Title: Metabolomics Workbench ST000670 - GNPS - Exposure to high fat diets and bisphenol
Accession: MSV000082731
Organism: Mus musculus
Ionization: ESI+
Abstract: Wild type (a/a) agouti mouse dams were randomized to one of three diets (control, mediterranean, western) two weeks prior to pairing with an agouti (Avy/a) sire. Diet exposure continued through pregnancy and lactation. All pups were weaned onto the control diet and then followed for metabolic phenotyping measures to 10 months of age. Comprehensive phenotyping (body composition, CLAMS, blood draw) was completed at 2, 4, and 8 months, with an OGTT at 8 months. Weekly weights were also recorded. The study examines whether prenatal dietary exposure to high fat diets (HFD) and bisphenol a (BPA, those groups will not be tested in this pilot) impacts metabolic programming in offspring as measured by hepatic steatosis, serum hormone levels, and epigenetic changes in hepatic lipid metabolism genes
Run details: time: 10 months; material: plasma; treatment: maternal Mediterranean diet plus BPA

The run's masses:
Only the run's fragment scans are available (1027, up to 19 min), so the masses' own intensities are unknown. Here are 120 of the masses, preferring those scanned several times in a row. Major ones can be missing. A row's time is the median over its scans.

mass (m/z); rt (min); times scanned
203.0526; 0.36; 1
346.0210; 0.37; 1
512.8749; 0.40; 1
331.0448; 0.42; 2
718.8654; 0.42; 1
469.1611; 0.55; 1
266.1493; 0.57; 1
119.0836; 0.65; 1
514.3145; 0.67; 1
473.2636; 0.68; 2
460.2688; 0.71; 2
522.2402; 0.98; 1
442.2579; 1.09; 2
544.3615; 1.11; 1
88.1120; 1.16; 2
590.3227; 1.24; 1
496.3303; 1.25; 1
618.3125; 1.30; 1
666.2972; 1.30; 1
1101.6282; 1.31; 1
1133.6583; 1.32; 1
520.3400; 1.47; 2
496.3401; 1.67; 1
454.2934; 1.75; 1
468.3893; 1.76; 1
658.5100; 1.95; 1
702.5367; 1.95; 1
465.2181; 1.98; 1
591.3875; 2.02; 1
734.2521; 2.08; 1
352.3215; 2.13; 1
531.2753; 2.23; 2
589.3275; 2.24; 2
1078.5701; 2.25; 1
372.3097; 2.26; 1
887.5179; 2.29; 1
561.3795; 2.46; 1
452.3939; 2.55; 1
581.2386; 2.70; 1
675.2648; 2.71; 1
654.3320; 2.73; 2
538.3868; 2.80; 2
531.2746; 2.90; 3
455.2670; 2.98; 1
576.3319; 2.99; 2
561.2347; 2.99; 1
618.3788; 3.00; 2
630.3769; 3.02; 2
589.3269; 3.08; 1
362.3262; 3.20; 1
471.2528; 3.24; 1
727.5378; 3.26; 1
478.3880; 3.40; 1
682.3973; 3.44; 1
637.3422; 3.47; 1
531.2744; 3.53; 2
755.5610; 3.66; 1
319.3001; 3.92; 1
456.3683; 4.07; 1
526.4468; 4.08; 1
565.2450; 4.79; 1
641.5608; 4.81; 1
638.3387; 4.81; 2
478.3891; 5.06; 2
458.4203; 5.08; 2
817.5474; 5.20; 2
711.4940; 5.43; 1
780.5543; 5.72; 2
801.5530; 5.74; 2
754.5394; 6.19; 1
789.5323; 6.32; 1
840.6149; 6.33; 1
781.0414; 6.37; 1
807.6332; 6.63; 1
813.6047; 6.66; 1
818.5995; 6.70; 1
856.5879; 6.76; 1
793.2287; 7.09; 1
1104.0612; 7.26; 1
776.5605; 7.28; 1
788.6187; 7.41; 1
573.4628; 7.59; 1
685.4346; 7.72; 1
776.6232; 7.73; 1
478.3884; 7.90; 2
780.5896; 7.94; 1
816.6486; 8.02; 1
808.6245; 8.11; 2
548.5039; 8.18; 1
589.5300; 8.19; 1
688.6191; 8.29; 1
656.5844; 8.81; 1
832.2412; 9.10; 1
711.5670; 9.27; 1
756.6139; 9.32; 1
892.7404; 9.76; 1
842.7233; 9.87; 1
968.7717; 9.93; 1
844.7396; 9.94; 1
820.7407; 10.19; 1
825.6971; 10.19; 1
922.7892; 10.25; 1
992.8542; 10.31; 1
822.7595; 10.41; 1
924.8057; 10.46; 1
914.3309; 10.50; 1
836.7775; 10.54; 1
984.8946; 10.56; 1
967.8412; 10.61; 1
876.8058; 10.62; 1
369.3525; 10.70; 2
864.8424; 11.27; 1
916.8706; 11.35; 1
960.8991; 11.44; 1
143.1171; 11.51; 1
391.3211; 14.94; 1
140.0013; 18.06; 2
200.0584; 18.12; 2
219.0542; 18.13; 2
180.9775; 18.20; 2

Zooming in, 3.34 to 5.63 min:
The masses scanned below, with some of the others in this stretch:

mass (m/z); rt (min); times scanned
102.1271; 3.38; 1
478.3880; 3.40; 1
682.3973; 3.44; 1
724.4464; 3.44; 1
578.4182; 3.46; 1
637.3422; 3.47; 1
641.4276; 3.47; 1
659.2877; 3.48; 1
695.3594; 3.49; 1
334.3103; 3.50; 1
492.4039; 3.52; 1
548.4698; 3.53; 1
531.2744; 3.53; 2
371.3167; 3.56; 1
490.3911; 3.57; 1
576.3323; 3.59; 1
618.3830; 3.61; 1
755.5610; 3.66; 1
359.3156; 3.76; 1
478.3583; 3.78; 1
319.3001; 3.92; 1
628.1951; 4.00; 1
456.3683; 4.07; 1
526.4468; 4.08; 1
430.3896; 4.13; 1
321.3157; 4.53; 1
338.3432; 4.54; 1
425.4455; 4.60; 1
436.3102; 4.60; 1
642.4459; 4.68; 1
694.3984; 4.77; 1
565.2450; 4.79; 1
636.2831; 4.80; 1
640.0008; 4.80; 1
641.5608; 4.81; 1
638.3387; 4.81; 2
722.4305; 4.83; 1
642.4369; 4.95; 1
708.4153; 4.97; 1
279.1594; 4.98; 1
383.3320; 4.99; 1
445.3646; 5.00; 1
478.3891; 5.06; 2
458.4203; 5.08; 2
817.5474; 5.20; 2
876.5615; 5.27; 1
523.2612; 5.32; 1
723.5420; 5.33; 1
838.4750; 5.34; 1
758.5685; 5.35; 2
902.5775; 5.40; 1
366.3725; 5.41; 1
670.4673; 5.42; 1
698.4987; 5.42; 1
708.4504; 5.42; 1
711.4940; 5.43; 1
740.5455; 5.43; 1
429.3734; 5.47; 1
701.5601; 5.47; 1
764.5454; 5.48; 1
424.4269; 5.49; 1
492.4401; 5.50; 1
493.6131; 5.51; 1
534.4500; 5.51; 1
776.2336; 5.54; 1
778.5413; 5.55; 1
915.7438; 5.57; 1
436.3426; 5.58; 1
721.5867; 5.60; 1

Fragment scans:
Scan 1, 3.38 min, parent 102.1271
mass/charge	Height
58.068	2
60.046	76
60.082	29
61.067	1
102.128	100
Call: C6H16N+; most likely C6H15N as [M+H]+. No structure assigned.

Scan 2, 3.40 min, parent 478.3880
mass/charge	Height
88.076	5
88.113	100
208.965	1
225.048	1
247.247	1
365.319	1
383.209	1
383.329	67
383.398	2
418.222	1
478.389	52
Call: Ion formula probably C29H52NO4+. This scan alone may not settle the call. Estimated probability 0.85.
Annotated peaks:
  88.076 C4H10NO+
  88.113 C5H14N+
  383.329 C27H43O+
  478.389 precursor

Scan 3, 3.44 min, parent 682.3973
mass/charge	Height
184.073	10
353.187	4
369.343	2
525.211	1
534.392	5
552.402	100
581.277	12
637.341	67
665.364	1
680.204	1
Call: Mass differences fit C2H7N to 637.341. Ranked ion formulas (unconfirmed): C39H56NO9+ 0.15. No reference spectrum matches.

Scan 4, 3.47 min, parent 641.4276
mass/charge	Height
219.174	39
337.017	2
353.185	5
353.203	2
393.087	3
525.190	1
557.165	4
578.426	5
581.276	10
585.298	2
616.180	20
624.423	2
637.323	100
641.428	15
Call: Ion formula probably C32H63N2NaO7P+. This ion alone may not settle the call. Some main peaks are unassigned, so the spectrum may be mixed.

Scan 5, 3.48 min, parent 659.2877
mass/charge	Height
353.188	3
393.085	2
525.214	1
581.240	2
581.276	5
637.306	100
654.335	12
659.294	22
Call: Ion formula probably C33H50NaO8P2+. Some main peaks are unassigned, so the spectrum may be mixed.

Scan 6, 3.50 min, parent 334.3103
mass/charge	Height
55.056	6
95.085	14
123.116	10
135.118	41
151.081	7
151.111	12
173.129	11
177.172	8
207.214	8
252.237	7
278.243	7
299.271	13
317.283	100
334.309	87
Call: Ion formula probably C22H40NO+. Estimated probability 0.80.
Annotated peaks:
  55.056 C4H7+
  95.085 C7H11+
  123.116 C9H15+
  135.118 C10H15+
  151.111 C10H15O+
  299.271 C22H35+ (H2O + NH3 lost)
  317.283 C22H37O+ (NH3 lost)
  334.309 precursor

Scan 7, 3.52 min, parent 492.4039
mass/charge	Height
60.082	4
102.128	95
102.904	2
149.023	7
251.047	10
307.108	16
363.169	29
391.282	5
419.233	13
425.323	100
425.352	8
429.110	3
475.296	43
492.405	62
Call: Ion formula probably C30H54NO4+. This scan alone may not settle the call. Some main peaks are unassigned, so the spectrum may be mixed.

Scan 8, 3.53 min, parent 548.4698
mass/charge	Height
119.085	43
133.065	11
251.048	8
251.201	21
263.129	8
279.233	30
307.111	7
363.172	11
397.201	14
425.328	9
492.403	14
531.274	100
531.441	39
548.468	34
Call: Mass differences fit NH3 to 531.441, C4H8 to 492.403. Formula: undetermined. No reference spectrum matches.

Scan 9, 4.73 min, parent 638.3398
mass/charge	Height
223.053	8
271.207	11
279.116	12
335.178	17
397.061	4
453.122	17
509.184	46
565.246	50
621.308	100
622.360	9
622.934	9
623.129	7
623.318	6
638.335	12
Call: Ion formula probably C33H54NO7P2+. Estimated probability 0.59.
Chance of each structure for C33H50O7P2 [M+NH4]+:
  0.39 CC(C)(C)c1ccc(OP2OCC3(CO2)COP(=O)(Oc2ccc(C(C)(C)C)cc2C(C)(C)C)OC3)c(C(C)(C)C)c1
  0.61 not listed
Annotated peaks:
  271.207 C19H27O+
  397.061 C17H19O7P2+
  453.122 C21H27O7P2+
  509.184 C25H35O7P2+
  565.246 C29H43O7P2+ (C4H11N lost)
  621.308 C33H51O7P2+ (NH3 lost)
  638.335 precursor

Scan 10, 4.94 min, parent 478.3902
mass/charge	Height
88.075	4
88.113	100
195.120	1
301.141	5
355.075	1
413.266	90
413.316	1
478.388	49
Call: Ion formula probably C29H52NO4+. This scan alone may not settle the call. Estimated probability 0.81.
Annotated peaks:
  88.113 C5H14N+
  478.388 precursor

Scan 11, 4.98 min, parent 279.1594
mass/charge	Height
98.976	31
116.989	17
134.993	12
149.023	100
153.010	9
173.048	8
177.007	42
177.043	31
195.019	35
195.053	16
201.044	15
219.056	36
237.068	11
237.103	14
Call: C16H23O4+; most likely C16H22O4 as [M+H]+. No structure assigned. Some main peaks are unassigned, so the spectrum may be mixed.

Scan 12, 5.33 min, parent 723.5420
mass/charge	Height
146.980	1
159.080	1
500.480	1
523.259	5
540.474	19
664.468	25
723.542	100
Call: A weak lead: SM 34:2;O2, C39H77N2O6P, [M+Na]+. Estimated probability 0.55.
Annotated peaks:
  664.468 C36H68NNaO6P+ (C3H9N lost)
  723.542 precursor

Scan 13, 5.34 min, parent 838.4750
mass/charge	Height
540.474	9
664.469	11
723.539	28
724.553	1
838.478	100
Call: Ion formula probably C48H69KN3O7+. This ion alone may not settle the call. Estimated probability 0.62.

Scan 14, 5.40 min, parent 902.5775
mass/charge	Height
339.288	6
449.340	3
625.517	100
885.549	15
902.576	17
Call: C47H85NO13P+; most likely C47H81O13P as [M+NH4]+. No structure assigned. Estimated probability 1.00.
Annotated peaks:
  339.288 C21H39O3+
  885.549 C47H82O13P+ (NH3 lost)
  902.576 precursor

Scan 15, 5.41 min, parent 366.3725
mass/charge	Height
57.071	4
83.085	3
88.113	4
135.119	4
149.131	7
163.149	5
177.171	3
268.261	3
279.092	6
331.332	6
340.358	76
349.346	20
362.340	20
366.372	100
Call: A weak lead: FA 24:1 amide, C24H47NO, [M+H]+. Estimated probability 0.58.
Annotated peaks:
  88.113 C5H14N+
  149.131 C11H17+
  163.149 C12H19+
  340.358 C22H46NO+ (C2H2 lost)
  349.346 C24H45O+ (NH3 lost)
  366.372 precursor

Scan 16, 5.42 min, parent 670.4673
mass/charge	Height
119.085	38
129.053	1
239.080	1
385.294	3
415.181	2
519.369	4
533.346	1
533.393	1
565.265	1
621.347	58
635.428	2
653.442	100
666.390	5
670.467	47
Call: C40H64NO7+; most likely C40H60O7 as [M+NH4]+. No structure assigned. This scan alone may not settle the call. Estimated probability 0.73.
Chance of each structure for C40H60O7 [M+NH4]+:
  0.27 CCCCCCCCCCCCCCCCCC(=O)OCC(O)C1OC(c2ccc(C)cc2)OC2COC(c3ccc(C)cc3)OC21
  0.73 not listed
Annotated peaks:
  119.085 C9H11+
  519.369 C31H51O6+
  653.442 C40H61O7+ (NH3 lost)
  670.467 precursor

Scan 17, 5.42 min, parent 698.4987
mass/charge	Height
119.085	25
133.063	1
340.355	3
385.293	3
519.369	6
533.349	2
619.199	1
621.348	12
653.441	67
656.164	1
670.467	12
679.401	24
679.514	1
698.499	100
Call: Mass differences fit C2H4 to 670.467, C2H7N to 653.441. Formula: undetermined. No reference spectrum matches.

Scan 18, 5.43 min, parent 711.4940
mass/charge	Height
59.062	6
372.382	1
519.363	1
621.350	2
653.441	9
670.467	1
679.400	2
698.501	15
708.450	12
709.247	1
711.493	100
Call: Ion formula probably C42H67N2O7+. This ion alone may not settle the call.

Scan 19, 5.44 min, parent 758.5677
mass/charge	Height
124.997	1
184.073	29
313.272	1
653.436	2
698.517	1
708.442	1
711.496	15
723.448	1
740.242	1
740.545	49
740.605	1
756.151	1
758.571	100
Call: [M+H]+ of PC 34:2, C42H80NO8P (rule-based lipid annotation).
Annotated peaks:
  184.073 C5H15NO4P+
  758.571 precursor

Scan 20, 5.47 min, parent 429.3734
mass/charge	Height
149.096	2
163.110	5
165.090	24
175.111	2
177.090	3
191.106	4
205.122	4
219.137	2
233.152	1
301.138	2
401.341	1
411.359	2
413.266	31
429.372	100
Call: C29H49O2+; most likely C29H48O2 as [M+H]+. No structure assigned. This scan alone may not settle the call. Estimated probability 0.75.
Chance of each structure for C29H48O2 [M+H]+:
  0.15 Cc1c(C)c2c(c(C)c1O)CCC(C)(C=CCC(C)CCCC(C)CCCC(C)C)O2
  0.04 Cc1c(C)c2c(c(C)c1O)CCC(C)(CCCC(C)CCCC(C)CCC1CC1C)O2
  0.04 C=C(C)C(CCC(C)CCCC(C)C)CCC1(C)CCc2c(C)c(O)c(C)c(C)c2O1
  0.03 CCCCCCCCCCCCCC=CCC1(C)CCc2c(C)c(O)c(C)c(C)c2O1
  0.74 not listed
Annotated peaks:
  149.096 C10H13O+
  163.110 C11H15O+
  165.090 C10H13O2+
  175.111 C12H15O+
  177.090 C11H13O2+
  191.106 C12H15O2+
  205.122 C13H17O2+
  219.137 C14H19O2+
  233.152 C15H21O2+
  401.341 C27H45O2+ (C2H4 lost)
  411.359 C29H47O+ (H2O lost)
  429.372 precursor

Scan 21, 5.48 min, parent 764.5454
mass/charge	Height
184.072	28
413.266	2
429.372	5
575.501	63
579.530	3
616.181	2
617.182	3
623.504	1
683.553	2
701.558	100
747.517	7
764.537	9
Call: The ion is C40H79NO10P+. This scan alone may not settle the call.

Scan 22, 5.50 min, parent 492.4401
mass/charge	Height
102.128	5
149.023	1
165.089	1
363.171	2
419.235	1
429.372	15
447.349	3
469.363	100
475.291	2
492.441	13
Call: Ion formula probably C31H58NO3+. This scan alone may not settle the call. Some main peaks are unassigned, so the spectrum may be mixed.

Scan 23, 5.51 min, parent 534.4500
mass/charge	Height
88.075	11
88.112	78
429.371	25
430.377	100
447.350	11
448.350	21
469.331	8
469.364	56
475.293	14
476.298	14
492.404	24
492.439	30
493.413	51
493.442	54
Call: Ion formula probably C33H60NO4+. This scan alone may not settle the call. Estimated probability 0.72.
Annotated peaks:
  88.075 C4H10NO+
  88.112 C5H14N+
  429.371 C29H49O2+
  447.350 C28H47O4+ (C5H13N lost)
  492.404 C30H54NO4+ (C3H6 lost)
  492.439 C31H58NO3+ (C2H2O lost)

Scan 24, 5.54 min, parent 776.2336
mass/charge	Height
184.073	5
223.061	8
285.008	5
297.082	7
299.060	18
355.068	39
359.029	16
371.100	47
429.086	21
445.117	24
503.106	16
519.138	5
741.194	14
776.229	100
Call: Reads as siloxane background ion. Estimated probability 0.95.

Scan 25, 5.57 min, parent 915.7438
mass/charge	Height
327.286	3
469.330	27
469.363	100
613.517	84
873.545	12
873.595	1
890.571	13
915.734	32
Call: Ion formula probably C58H100NaO6+. This scan alone may not settle the call. Estimated probability 0.69.
Annotated peaks:
  469.363 C29H50NaO3+
  915.734 precursor

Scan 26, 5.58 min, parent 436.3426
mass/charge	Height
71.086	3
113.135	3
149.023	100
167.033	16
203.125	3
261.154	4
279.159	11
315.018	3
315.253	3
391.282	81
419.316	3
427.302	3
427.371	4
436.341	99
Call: The ion is C26H46NO4+. Estimated probability 1.00.
Annotated peaks:
  149.023 C8H5O3+
  167.033 C8H7O4+
  279.159 C16H23O4+
  391.282 C24H39O4+ (C2H7N lost)
  436.341 precursor

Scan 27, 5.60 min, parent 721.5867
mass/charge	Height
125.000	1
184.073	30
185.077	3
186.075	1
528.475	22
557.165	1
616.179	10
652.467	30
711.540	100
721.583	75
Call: Ion formula probably C39H82N2O7P+. This scan alone may not settle the call. Some main peaks are unassigned, so the spectrum may be mixed.

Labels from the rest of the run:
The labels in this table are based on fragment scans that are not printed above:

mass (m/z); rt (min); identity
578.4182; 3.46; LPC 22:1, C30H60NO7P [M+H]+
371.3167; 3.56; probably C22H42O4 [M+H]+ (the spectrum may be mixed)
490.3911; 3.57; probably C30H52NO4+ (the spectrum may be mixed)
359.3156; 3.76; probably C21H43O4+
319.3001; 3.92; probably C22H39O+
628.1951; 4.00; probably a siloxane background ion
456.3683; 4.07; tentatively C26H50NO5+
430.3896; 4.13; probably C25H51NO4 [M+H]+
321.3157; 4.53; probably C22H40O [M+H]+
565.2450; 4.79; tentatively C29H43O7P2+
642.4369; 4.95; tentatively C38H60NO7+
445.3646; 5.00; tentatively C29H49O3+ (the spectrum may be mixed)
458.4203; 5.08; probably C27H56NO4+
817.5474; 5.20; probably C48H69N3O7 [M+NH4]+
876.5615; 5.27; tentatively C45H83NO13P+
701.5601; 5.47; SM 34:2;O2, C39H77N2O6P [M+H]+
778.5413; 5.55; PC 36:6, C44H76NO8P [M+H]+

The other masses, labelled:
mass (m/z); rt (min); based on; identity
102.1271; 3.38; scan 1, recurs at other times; probably C6H15N [M+H]+ (perhaps background, or a peak's tail)
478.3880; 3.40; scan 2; tentatively C29H52NO4+
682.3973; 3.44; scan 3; unassigned
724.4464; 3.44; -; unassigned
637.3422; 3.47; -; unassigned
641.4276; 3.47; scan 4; tentatively C32H63N2NaO7P+ (the spectrum may be mixed)
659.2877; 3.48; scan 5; tentatively C33H50NaO8P2+ (the spectrum may be mixed)
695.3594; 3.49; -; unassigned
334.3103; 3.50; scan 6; tentatively C22H40NO+
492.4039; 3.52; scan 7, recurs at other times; tentatively C30H54NO4+ (the spectrum may be mixed) (perhaps background, or a peak's tail)
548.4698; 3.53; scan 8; unassigned
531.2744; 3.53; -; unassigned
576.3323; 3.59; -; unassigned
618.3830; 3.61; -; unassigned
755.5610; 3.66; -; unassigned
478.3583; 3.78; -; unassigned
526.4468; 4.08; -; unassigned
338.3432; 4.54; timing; probably [M+NH4]+ of the molecule that gives 321.3157 (C22H40O)
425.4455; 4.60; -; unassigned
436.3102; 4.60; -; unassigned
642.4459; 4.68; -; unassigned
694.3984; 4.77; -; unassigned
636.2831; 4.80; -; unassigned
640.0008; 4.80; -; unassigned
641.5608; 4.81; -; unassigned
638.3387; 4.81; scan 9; tentatively C33H54NO7P2+
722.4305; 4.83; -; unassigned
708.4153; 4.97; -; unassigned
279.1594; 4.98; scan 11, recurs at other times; probably C16H22O4 [M+H]+ (the spectrum may be mixed) (perhaps background, or a peak's tail)
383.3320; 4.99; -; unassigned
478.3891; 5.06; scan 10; tentatively C29H52NO4+
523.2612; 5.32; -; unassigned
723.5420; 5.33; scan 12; tentatively SM 34:2;O2, C39H77N2O6P [M+Na]+
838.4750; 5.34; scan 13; tentatively C48H69KN3O7+
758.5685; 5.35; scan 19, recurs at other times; PC 34:2, C42H80NO8P [M+H]+ (perhaps background, or a peak's tail)
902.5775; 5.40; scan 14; probably C47H81O13P [M+NH4]+
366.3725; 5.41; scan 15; tentatively FA 24:1 amide, C24H47NO [M+H]+, usually a lab contaminant
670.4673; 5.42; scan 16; probably C40H60O7 [M+NH4]+
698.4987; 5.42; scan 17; unassigned
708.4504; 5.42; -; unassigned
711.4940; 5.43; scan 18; tentatively C42H67N2O7+
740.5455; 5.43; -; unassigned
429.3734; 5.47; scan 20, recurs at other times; probably C29H48O2 [M+H]+ (perhaps background, or a peak's tail)
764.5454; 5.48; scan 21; probably C40H79NO10P+
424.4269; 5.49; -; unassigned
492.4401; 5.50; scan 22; tentatively C31H58NO3+ (the spectrum may be mixed)
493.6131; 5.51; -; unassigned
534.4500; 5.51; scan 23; tentatively C33H60NO4+
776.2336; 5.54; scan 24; probably a siloxane background ion
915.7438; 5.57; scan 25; tentatively C58H100NaO6+
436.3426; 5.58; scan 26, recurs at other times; C26H46NO4+ (perhaps background, or a peak's tail)
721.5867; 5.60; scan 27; tentatively C39H82N2O7P+ (the spectrum may be mixed)

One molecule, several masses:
- At 4.53 min, 2 masses probably come from one molecule, C22H40O: 321.3157 [M+H]+ and 338.3432 [M+NH4]+.